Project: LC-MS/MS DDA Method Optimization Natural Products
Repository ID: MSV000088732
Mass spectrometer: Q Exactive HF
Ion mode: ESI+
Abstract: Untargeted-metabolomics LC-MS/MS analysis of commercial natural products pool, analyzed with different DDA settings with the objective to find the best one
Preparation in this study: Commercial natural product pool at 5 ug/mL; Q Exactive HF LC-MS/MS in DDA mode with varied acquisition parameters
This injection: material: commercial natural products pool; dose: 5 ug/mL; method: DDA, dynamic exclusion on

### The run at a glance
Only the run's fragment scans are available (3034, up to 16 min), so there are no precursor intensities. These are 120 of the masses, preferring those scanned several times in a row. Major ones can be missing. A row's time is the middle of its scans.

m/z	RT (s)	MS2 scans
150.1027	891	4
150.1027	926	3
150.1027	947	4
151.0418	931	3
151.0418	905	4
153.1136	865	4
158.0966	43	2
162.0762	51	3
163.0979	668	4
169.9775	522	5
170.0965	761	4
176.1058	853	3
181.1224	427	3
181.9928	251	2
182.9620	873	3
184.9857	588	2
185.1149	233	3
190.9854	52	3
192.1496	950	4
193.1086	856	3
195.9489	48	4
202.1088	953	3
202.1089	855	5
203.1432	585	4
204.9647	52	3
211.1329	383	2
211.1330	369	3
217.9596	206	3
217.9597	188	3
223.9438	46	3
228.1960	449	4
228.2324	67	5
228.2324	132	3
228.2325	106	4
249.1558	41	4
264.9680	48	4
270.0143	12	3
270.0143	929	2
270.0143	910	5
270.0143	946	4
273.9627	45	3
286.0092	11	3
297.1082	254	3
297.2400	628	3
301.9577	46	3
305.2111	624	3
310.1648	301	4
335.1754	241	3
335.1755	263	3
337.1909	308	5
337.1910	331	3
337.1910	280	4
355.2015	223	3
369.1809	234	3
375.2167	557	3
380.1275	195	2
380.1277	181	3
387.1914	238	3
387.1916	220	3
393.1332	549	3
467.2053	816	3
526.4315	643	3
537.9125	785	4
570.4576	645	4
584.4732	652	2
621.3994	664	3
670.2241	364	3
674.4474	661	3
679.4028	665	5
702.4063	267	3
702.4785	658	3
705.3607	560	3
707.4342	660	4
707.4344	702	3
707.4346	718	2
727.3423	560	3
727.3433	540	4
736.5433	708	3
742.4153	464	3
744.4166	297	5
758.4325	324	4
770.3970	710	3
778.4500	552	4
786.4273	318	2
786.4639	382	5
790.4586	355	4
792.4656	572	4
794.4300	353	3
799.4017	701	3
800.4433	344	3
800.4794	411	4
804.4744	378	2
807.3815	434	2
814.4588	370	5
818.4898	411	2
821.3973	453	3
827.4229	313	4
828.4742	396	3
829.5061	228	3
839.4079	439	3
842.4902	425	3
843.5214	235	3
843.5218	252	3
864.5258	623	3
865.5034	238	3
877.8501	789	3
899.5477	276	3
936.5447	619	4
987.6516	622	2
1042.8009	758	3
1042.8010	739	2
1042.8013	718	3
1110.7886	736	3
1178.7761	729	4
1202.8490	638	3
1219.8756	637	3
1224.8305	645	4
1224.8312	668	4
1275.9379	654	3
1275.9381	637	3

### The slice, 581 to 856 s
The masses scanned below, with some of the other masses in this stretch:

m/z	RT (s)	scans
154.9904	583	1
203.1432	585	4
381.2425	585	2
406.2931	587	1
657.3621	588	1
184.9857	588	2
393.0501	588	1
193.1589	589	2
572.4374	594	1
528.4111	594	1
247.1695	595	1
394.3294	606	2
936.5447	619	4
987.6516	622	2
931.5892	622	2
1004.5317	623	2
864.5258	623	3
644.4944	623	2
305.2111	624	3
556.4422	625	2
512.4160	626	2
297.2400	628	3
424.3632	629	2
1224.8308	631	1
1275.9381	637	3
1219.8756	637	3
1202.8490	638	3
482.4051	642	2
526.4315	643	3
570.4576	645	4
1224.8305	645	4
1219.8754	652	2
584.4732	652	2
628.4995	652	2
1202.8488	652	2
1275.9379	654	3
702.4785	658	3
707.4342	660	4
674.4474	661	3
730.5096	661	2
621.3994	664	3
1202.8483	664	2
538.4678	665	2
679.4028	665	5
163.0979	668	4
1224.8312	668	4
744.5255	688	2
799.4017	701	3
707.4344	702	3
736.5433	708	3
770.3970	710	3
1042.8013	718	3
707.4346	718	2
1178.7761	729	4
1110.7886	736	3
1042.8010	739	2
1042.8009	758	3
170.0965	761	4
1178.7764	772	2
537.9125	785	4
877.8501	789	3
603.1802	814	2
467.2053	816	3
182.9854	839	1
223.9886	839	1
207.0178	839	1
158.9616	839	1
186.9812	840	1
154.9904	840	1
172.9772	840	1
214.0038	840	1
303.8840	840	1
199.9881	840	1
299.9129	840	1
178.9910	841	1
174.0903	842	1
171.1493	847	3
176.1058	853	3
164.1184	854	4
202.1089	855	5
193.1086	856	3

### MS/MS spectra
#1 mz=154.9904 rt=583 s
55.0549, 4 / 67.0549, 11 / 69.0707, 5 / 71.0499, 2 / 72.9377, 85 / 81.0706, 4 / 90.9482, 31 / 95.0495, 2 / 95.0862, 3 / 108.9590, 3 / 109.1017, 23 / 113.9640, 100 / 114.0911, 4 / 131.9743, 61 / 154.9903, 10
Reads as inorganic or metal-containing ion.

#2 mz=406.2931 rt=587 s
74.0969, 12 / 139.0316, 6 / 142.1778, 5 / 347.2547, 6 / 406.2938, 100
Best ion formula, uncertain: C22H41NNaO4+.

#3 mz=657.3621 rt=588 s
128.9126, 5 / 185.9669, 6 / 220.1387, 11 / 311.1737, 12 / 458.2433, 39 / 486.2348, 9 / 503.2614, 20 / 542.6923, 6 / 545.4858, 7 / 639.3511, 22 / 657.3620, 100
[M+Na]+ of C36H50N4O6; a weak lead is CC(=O)NC(CCc1ccccc1)C(=O)NC(CC(C)C)C(=O)NC(Cc1ccccc1)C(=O)NC(CC(C)C)C(=O)C1(C)CO1 or something close to it. Likely class: Polypeptides.
Peak formulas, by exact mass:
- 657.3620 = C36H50N4NaO6+ precursor
- 639.3511 = C36H48N4NaO5+
- 311.1737 = C17H24N2NaO2+

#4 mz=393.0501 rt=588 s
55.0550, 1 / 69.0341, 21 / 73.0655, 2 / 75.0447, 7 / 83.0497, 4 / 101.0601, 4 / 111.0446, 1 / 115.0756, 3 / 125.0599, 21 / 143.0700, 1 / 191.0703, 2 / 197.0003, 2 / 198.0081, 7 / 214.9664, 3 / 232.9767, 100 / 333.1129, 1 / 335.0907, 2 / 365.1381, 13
Likely formula C16H18Cl2O7 ([M+H]+, ion C16H19Cl2O7+).
Peak formulas, by exact mass:
- 232.9767 = C9H7Cl2O3+
- 125.0599 = C7H9O2+
- 75.0447 = C3H7O2+
- 69.0341 = C4H5O+
Chance of each structure for C16H20Cl2O8 [M+H-H2O]+:
- CCc1c(Cl)c(O)c(Cl)c(O)c1C(=O)OC1C(C)OC(O)C(OC)C1O, p=0.09
- CCc1c(Cl)c(O)c(Cl)c(O)c1C(=O)OC1C(O)C(C)OC(O)C1OC, p=0.05
- not listed, p=0.86

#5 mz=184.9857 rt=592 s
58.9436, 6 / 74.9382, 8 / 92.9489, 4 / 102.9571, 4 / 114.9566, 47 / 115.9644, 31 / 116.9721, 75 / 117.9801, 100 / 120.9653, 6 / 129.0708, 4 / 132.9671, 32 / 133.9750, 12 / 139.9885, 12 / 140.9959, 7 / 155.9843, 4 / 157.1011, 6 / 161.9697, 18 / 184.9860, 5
Reads as inorganic or metal-containing ion.

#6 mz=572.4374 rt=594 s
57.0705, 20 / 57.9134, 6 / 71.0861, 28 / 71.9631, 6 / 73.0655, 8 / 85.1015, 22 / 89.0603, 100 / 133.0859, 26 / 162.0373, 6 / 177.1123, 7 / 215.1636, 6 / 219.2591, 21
[M+NH4]+ of C28H58O10; a weak lead is CCCCCCCCCCOCCOCCOCCOCCOCCOCCOCCOCCOCCO or something close to it.
Peak formulas, by exact mass:
- 215.1636 = C12H23O3+
- 177.1123 = C8H17O4+
- 133.0859 = C6H13O3+
- 89.0603 = C4H9O2+
- 85.1015 = C6H13+
- 73.0655 = C4H9O+
- 71.0861 = C5H11+
- 57.0705 = C4H9+

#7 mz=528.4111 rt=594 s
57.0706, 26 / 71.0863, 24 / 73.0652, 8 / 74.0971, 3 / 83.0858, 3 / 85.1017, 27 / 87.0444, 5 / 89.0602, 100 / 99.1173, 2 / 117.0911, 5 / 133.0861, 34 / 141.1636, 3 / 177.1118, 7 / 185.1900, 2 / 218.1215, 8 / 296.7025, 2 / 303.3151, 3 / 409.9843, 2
Likely CCCCCCCCCCOCCOCCOCCOCCOCCOCCOCCOCCO or a close isomer (C26H54O9, [M+NH4]+).
Peak formulas, by exact mass:
- 177.1118 = C8H17O4+
- 133.0861 = C6H13O3+
- 117.0911 = C6H13O2+
- 89.0602 = C4H9O2+
- 87.0444 = C4H7O2+
- 85.1017 = C6H13+
- 73.0652 = C4H9O+
- 71.0863 = C5H11+
- 57.0706 = C4H9+

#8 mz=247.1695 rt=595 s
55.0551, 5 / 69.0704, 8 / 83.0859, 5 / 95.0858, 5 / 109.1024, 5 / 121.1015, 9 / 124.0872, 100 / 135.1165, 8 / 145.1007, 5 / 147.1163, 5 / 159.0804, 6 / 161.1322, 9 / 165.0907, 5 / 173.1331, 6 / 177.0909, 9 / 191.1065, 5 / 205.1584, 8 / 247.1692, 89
Best ion formula, uncertain: C16H23O2+.

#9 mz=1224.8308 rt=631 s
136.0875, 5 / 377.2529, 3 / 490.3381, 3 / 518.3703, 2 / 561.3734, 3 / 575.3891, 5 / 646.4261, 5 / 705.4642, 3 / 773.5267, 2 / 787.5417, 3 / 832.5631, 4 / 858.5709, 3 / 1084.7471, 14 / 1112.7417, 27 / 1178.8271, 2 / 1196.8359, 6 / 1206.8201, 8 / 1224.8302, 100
Likely formula C62H111N11O12 ([M+Na]+, ion C62H111N11NaO12+).
Peak formulas, by exact mass:
- 1224.8302 = C62H111N11NaO12+ precursor
- 1206.8201 = C62H109N11NaO11+
- 1196.8359 = C61H111N11NaO11+
- 1178.8271 = C61H109N11NaO10+
- 1112.7417 = C55H99N11NaO11+
- 1084.7471 = C54H99N11NaO10+
- 136.0875 = C7H10N3+

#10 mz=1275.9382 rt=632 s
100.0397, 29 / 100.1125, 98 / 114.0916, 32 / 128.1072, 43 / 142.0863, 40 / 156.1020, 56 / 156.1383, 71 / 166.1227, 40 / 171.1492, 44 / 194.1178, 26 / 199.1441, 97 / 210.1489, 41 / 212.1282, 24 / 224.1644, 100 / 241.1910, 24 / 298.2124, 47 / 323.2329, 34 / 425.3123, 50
Ion formula C66H123N12O12+; adduct and structure open.
Peak formulas, by exact mass:
- 323.2329 = C18H31N2O3+
- 298.2124 = C15H28N3O3+
- 241.1910 = C13H25N2O2+
- 224.1644 = C13H22NO2+
- 212.1282 = C11H18NO3+
- 210.1489 = C12H20NO2+
- 199.1441 = C10H19N2O2+
- 194.1178 = C11H16NO2+
- 171.1492 = C9H19N2O+
- 166.1227 = C10H16NO+
- 156.1383 = C9H18NO+
- 156.1020 = C8H14NO2+
- 142.0863 = C7H12NO2+
- 128.1072 = C7H14NO+
- 114.0916 = C6H12NO+
- 100.1125 = C6H14N+
- 100.0397 = C4H6NO2+

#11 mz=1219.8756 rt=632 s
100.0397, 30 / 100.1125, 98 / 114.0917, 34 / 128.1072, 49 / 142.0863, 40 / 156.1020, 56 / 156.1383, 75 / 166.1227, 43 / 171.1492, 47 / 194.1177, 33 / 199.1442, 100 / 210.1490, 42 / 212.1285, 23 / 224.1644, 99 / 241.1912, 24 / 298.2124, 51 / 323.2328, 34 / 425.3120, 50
Likely formula C62H111N11O12 ([M+NH4]+, ion C62H115N12O12+). Likely class: Peptidomimetics.
Peak formulas, by exact mass:
- 323.2328 = C18H31N2O3+
- 298.2124 = C15H28N3O3+
- 241.1912 = C13H25N2O2+
- 224.1644 = C13H22NO2+
- 212.1285 = C11H18NO3+
- 210.1490 = C12H20NO2+
- 199.1442 = C10H19N2O2+
- 194.1177 = C11H16NO2+
- 171.1492 = C9H19N2O+
- 166.1227 = C10H16NO+
- 156.1383 = C9H18NO+
- 156.1020 = C8H14NO2+
- 142.0863 = C7H12NO2+
- 128.1072 = C7H14NO+
- 114.0917 = C6H12NO+
- 100.1125 = C6H14N+
- 100.0397 = C4H6NO2+

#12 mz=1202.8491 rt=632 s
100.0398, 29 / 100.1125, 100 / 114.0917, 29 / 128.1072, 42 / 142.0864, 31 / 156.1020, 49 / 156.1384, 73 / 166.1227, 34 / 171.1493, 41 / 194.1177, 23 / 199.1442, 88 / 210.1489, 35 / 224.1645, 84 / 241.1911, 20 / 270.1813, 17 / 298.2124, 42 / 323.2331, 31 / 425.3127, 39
Appears at about the same time as scan 11, and the two masses fit one molecule, C62H111N11O12, as [M+NH4]+ there and [M+H]+ here. That would make the ion C62H112N11O12+.
Peak formulas, by exact mass:
- 323.2331 = C18H31N2O3+
- 298.2124 = C15H28N3O3+
- 270.1813 = C13H24N3O3+
- 241.1911 = C13H25N2O2+
- 224.1645 = C13H22NO2+
- 210.1489 = C12H20NO2+
- 199.1442 = C10H19N2O2+
- 194.1177 = C11H16NO2+
- 171.1493 = C9H19N2O+
- 166.1227 = C10H16NO+
- 156.1384 = C9H18NO+
- 156.1020 = C8H14NO2+
- 142.0864 = C7H12NO2+
- 128.1072 = C7H14NO+
- 114.0917 = C6H12NO+
- 100.1125 = C6H14N+
- 100.0398 = C4H6NO2+

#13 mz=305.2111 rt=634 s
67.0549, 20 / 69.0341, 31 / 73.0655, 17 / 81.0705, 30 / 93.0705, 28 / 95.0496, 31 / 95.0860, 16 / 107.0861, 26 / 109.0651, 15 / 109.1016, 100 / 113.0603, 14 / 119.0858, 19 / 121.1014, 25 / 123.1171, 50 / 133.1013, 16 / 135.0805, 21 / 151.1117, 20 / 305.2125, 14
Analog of 6-Oxocativic acid (CC1=CC(=O)C2C(C)(C)CCCC2(C)C1CCC(C)CC(=O)O); mass difference -16.0313, -CH4. 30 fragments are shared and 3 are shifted. That gives C19H28O3 ([M+H]+). The link is tentative.
Peak formulas, by exact mass:
- 305.2125 = C19H29O3+ precursor
- 135.0805 = C9H11O+
- 133.1013 = C10H13+
- 123.1171 = C9H15+
- 121.1014 = C9H13+
- 119.0858 = C9H11+
- 109.1016 = C8H13+
- 109.0651 = C7H9O+
- 107.0861 = C8H11+
- 95.0860 = C7H11+
- 93.0705 = C7H9+
- 81.0705 = C6H9+
- 73.0655 = C4H9O+
- 69.0341 = C4H5O+
- 67.0549 = C5H7+

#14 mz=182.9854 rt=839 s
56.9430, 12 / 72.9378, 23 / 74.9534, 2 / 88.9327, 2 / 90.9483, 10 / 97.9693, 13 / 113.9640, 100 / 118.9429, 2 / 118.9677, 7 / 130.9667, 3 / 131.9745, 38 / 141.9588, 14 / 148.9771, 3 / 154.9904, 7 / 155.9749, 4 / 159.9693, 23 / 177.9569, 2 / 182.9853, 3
Reads as inorganic or metal-containing ion.

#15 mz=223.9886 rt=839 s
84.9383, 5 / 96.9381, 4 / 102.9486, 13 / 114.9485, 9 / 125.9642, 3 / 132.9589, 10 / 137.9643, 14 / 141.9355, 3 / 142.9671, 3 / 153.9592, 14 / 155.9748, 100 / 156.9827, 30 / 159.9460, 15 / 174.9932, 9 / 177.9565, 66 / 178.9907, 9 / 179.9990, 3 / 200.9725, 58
Reads as inorganic or metal-containing ion.

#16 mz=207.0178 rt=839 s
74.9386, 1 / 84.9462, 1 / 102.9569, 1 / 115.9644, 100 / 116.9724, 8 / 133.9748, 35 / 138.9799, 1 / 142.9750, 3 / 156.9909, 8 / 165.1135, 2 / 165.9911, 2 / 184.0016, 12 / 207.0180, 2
Reads as inorganic or metal-containing ion. This scan alone may not settle the call.

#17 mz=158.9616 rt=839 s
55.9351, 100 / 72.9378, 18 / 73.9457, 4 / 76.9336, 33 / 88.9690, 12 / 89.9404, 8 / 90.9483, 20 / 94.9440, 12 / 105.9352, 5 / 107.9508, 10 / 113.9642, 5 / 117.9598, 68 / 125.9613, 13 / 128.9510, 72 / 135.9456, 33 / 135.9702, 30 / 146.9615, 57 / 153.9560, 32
Reads as salt cluster ion.

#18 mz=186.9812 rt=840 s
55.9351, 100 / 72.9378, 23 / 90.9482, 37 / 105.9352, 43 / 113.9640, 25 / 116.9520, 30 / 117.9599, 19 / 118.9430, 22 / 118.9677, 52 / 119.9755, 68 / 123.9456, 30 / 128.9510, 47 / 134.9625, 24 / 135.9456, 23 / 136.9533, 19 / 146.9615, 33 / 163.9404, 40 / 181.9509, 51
Reads as inorganic or metal-containing ion.

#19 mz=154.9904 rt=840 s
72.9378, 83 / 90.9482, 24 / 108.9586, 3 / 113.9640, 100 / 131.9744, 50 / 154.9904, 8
Reads as inorganic or metal-containing ion.

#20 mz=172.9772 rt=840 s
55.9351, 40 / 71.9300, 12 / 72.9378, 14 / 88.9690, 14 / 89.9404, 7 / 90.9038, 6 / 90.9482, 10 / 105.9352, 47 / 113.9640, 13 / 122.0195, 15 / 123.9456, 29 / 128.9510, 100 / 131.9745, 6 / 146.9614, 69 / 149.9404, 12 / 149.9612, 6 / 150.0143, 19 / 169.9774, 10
Reads as inorganic or metal-containing ion.

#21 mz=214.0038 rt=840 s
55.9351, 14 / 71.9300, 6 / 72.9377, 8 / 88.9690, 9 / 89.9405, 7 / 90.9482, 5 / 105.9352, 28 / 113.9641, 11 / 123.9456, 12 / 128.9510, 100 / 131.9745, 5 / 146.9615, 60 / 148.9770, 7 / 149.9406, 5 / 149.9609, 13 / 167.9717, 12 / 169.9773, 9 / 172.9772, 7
Reads as inorganic or metal-containing ion.

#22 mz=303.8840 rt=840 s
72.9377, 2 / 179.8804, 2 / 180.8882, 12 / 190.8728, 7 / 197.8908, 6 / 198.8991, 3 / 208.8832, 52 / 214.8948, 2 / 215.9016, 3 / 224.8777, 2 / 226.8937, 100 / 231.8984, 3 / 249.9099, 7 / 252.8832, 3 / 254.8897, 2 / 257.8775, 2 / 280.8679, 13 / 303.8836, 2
Reads as inorganic or metal-containing ion.

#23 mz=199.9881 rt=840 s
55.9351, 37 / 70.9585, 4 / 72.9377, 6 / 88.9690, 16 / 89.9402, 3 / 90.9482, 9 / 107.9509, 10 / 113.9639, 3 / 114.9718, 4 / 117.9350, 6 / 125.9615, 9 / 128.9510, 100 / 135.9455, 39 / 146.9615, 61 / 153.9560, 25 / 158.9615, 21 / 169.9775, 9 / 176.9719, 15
Reads as inorganic or metal-containing ion.

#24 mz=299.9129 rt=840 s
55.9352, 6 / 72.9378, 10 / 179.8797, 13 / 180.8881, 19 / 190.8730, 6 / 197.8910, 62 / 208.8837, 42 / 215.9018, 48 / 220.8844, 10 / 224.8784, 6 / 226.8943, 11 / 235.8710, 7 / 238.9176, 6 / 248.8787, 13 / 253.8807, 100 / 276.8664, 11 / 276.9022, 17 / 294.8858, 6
Reads as inorganic or metal-containing ion.

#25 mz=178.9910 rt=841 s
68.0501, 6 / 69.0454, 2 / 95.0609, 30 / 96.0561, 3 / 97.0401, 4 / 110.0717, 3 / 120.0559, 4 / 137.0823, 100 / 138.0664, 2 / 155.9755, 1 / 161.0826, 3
Reads as inorganic or metal-containing ion. This scan alone may not settle the call.

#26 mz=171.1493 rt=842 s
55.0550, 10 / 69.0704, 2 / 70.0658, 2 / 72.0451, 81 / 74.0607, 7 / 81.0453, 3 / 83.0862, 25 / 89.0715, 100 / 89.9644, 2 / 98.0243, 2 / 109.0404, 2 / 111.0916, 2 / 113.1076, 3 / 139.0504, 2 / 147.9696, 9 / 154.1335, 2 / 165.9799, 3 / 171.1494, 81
Likely formula C9H18N2O ([M+H]+, ion C9H19N2O+).
Peak formulas, by exact mass:
- 171.1494 = C9H19N2O+ precursor
- 89.0715 = C3H9N2O+
- 83.0862 = C6H11+
- 74.0607 = C3H8NO+
- 72.0451 = C3H6NO+
- 55.0550 = C4H7+
Chance of each structure for C9H18N2O [M+H]+:
- 3-Cyclohexyl-1,1-dimethylurea, CN(C)C(=O)NC1CCCCC1, p=0.15
- not listed, p=0.85

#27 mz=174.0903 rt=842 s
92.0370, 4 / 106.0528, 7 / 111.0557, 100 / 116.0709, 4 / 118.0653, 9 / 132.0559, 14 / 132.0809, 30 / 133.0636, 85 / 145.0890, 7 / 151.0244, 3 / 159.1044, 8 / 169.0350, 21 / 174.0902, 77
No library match. No formula scored well. Losses from the precursor: C2H2O to 132.0809. By mass alone: 132.0809 C9H10N+, 132.0559 C7H6N3+, 118.0653 C8H8N+.

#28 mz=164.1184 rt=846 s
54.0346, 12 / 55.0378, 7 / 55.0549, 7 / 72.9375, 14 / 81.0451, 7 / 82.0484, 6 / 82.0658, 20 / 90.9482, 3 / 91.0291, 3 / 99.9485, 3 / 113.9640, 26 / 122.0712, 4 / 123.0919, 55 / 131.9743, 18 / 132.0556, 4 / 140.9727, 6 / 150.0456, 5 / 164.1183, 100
Ion formula C9H14N3+; adduct and structure open. This scan alone may not settle the call.
Peak formulas, by exact mass:
- 164.1183 = C9H14N3+ precursor
- 123.0919 = C7H11N2+
- 122.0712 = C6H8N3+
- 91.0291 = C5H3N2+
- 82.0658 = C5H8N+
- 81.0451 = C4H5N2+
- 55.0549 = C4H7+
- 54.0346 = C3H4N+

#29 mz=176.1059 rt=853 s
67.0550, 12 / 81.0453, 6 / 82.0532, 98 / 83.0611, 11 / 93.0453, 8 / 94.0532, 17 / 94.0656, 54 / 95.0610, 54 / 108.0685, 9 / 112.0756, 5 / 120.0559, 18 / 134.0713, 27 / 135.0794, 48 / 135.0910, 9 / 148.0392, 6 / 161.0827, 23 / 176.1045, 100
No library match. No formula scored well. By mass alone: 161.0827 C8H9N4+, 134.0713 C7H8N3+, 120.0559 C6H6N3+, 112.0756 C6H10NO+, 94.0656 C6H8N+.

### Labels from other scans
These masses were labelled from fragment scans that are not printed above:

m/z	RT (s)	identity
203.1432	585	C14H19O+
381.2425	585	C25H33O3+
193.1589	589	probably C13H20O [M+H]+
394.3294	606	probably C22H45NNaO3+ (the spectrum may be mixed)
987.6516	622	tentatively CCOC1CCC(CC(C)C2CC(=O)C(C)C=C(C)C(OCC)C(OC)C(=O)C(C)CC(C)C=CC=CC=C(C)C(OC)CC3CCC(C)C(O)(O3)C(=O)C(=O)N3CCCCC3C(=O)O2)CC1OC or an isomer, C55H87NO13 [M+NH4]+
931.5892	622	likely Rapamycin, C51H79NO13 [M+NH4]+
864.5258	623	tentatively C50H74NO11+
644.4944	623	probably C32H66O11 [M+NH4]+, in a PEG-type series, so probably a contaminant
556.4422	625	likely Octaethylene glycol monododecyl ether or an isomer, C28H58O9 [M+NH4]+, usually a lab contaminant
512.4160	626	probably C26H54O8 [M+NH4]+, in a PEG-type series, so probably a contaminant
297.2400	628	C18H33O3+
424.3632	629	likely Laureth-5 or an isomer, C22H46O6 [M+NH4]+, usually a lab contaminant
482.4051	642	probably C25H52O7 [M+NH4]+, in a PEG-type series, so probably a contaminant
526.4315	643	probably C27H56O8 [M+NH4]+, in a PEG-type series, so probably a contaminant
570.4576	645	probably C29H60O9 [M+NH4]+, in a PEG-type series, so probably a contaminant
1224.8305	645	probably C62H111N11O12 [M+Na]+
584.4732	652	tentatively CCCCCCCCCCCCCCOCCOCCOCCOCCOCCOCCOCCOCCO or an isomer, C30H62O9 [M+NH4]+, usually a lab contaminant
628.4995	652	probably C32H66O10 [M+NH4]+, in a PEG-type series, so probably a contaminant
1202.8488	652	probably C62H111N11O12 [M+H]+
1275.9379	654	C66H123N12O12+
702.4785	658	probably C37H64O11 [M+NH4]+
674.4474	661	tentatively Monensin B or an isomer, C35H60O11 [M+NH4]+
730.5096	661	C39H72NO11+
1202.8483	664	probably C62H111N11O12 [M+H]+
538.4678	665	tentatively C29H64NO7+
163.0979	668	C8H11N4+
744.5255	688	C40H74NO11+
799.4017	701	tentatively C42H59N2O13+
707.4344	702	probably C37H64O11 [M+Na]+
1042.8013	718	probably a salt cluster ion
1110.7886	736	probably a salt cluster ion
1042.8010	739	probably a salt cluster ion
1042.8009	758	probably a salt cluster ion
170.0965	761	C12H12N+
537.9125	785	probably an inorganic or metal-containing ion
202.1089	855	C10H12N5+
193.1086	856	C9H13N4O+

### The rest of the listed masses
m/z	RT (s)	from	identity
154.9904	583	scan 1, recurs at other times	probably an inorganic or metal-containing ion (perhaps background, or a peak's tail)
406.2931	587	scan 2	tentatively C22H41NNaO4+
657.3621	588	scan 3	tentatively CC(=O)NC(CCc1ccccc1)C(=O)NC(CC(C)C)C(=O)NC(Cc1ccccc1)C(=O)NC(CC(C)C)C(=O)C1(C)CO1 or an isomer, C36H50N4O6 [M+Na]+
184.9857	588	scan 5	probably an inorganic or metal-containing ion
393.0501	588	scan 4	probably C16H18Cl2O7 [M+H]+
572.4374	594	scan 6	tentatively CCCCCCCCCCOCCOCCOCCOCCOCCOCCOCCOCCOCCO or an isomer, C28H58O10 [M+NH4]+, usually a lab contaminant
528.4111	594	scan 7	likely CCCCCCCCCCOCCOCCOCCOCCOCCOCCOCCOCCO or an isomer, C26H54O9 [M+NH4]+, usually a lab contaminant
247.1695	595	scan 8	tentatively C16H23O2+
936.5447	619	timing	probably [M+Na]+ of the molecule that gives 931.5892 (likely Rapamycin)
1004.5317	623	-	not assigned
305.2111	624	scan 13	probably C19H28O3 [M+H]+
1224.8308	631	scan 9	probably C62H111N11O12 [M+Na]+
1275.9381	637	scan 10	C66H123N12O12+
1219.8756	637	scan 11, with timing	probably [M+NH4]+ of the molecule that gives 1202.8490 (C62H111N11O12)
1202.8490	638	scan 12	probably C62H111N11O12 [M+H]+
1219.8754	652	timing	probably [M+NH4]+ of the molecule that gives 1202.8488 (C62H111N11O12)
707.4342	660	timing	probably [M+Na]+ of the molecule that gives 702.4785 (C37H64O11)
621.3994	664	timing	probably [M+H-2H2O]+ of the molecule that gives 674.4474 (tentatively Monensin B or an isomer)
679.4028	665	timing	probably [M+Na]+ of the molecule that gives 674.4474 (tentatively Monensin B or an isomer)
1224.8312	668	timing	probably [M+Na]+ of the molecule that gives 1202.8483 (C62H111N11O12)
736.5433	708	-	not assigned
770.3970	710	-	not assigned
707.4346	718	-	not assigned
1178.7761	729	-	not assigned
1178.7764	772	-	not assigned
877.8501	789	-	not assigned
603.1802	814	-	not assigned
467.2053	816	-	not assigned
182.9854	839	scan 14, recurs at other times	probably an inorganic or metal-containing ion (perhaps background, or a peak's tail)
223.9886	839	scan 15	probably an inorganic or metal-containing ion
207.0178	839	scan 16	probably an inorganic or metal-containing ion
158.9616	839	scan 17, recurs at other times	probably a salt cluster ion (perhaps background, or a peak's tail)
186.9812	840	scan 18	probably an inorganic or metal-containing ion
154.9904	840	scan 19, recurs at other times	probably an inorganic or metal-containing ion (perhaps background, or a peak's tail)
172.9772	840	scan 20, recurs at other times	probably an inorganic or metal-containing ion (perhaps background, or a peak's tail)
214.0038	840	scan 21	probably an inorganic or metal-containing ion
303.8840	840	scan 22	probably an inorganic or metal-containing ion
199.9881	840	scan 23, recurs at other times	probably an inorganic or metal-containing ion (perhaps background, or a peak's tail)
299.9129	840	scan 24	probably an inorganic or metal-containing ion
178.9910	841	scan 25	probably an inorganic or metal-containing ion
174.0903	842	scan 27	not assigned
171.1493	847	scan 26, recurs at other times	probably C9H18N2O [M+H]+ (perhaps background, or a peak's tail)
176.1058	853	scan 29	not assigned
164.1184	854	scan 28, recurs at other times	probably C9H14N3+ (perhaps background, or a peak's tail)

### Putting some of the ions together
- At 622 s, 2 masses probably come from one molecule, likely Rapamycin (C51H79NO13): 931.5892 [M+NH4]+ and 936.5447 [M+Na]+.
- At 638 s, 2 masses probably come from one molecule, C62H111N11O12: 1202.8490 [M+H]+ and 1219.8756 [M+NH4]+.
- At 652 s, 2 masses probably come from one molecule, C62H111N11O12: 1202.8488 [M+H]+ and 1219.8754 [M+NH4]+.
- At 658 s, 2 masses probably come from one molecule, C37H64O11: 702.4785 [M+NH4]+ and 707.4342 [M+Na]+.
- At 661 s, 3 masses probably come from one molecule, tentatively Monensin B or an isomer (C35H60O11): 674.4474 [M+NH4]+, 679.4028 [M+Na]+ and 621.3994 [M+H-2H2O]+.
- At 664 s, 2 masses probably come from one molecule, C62H111N11O12: 1202.8483 [M+H]+ and 1224.8312 [M+Na]+.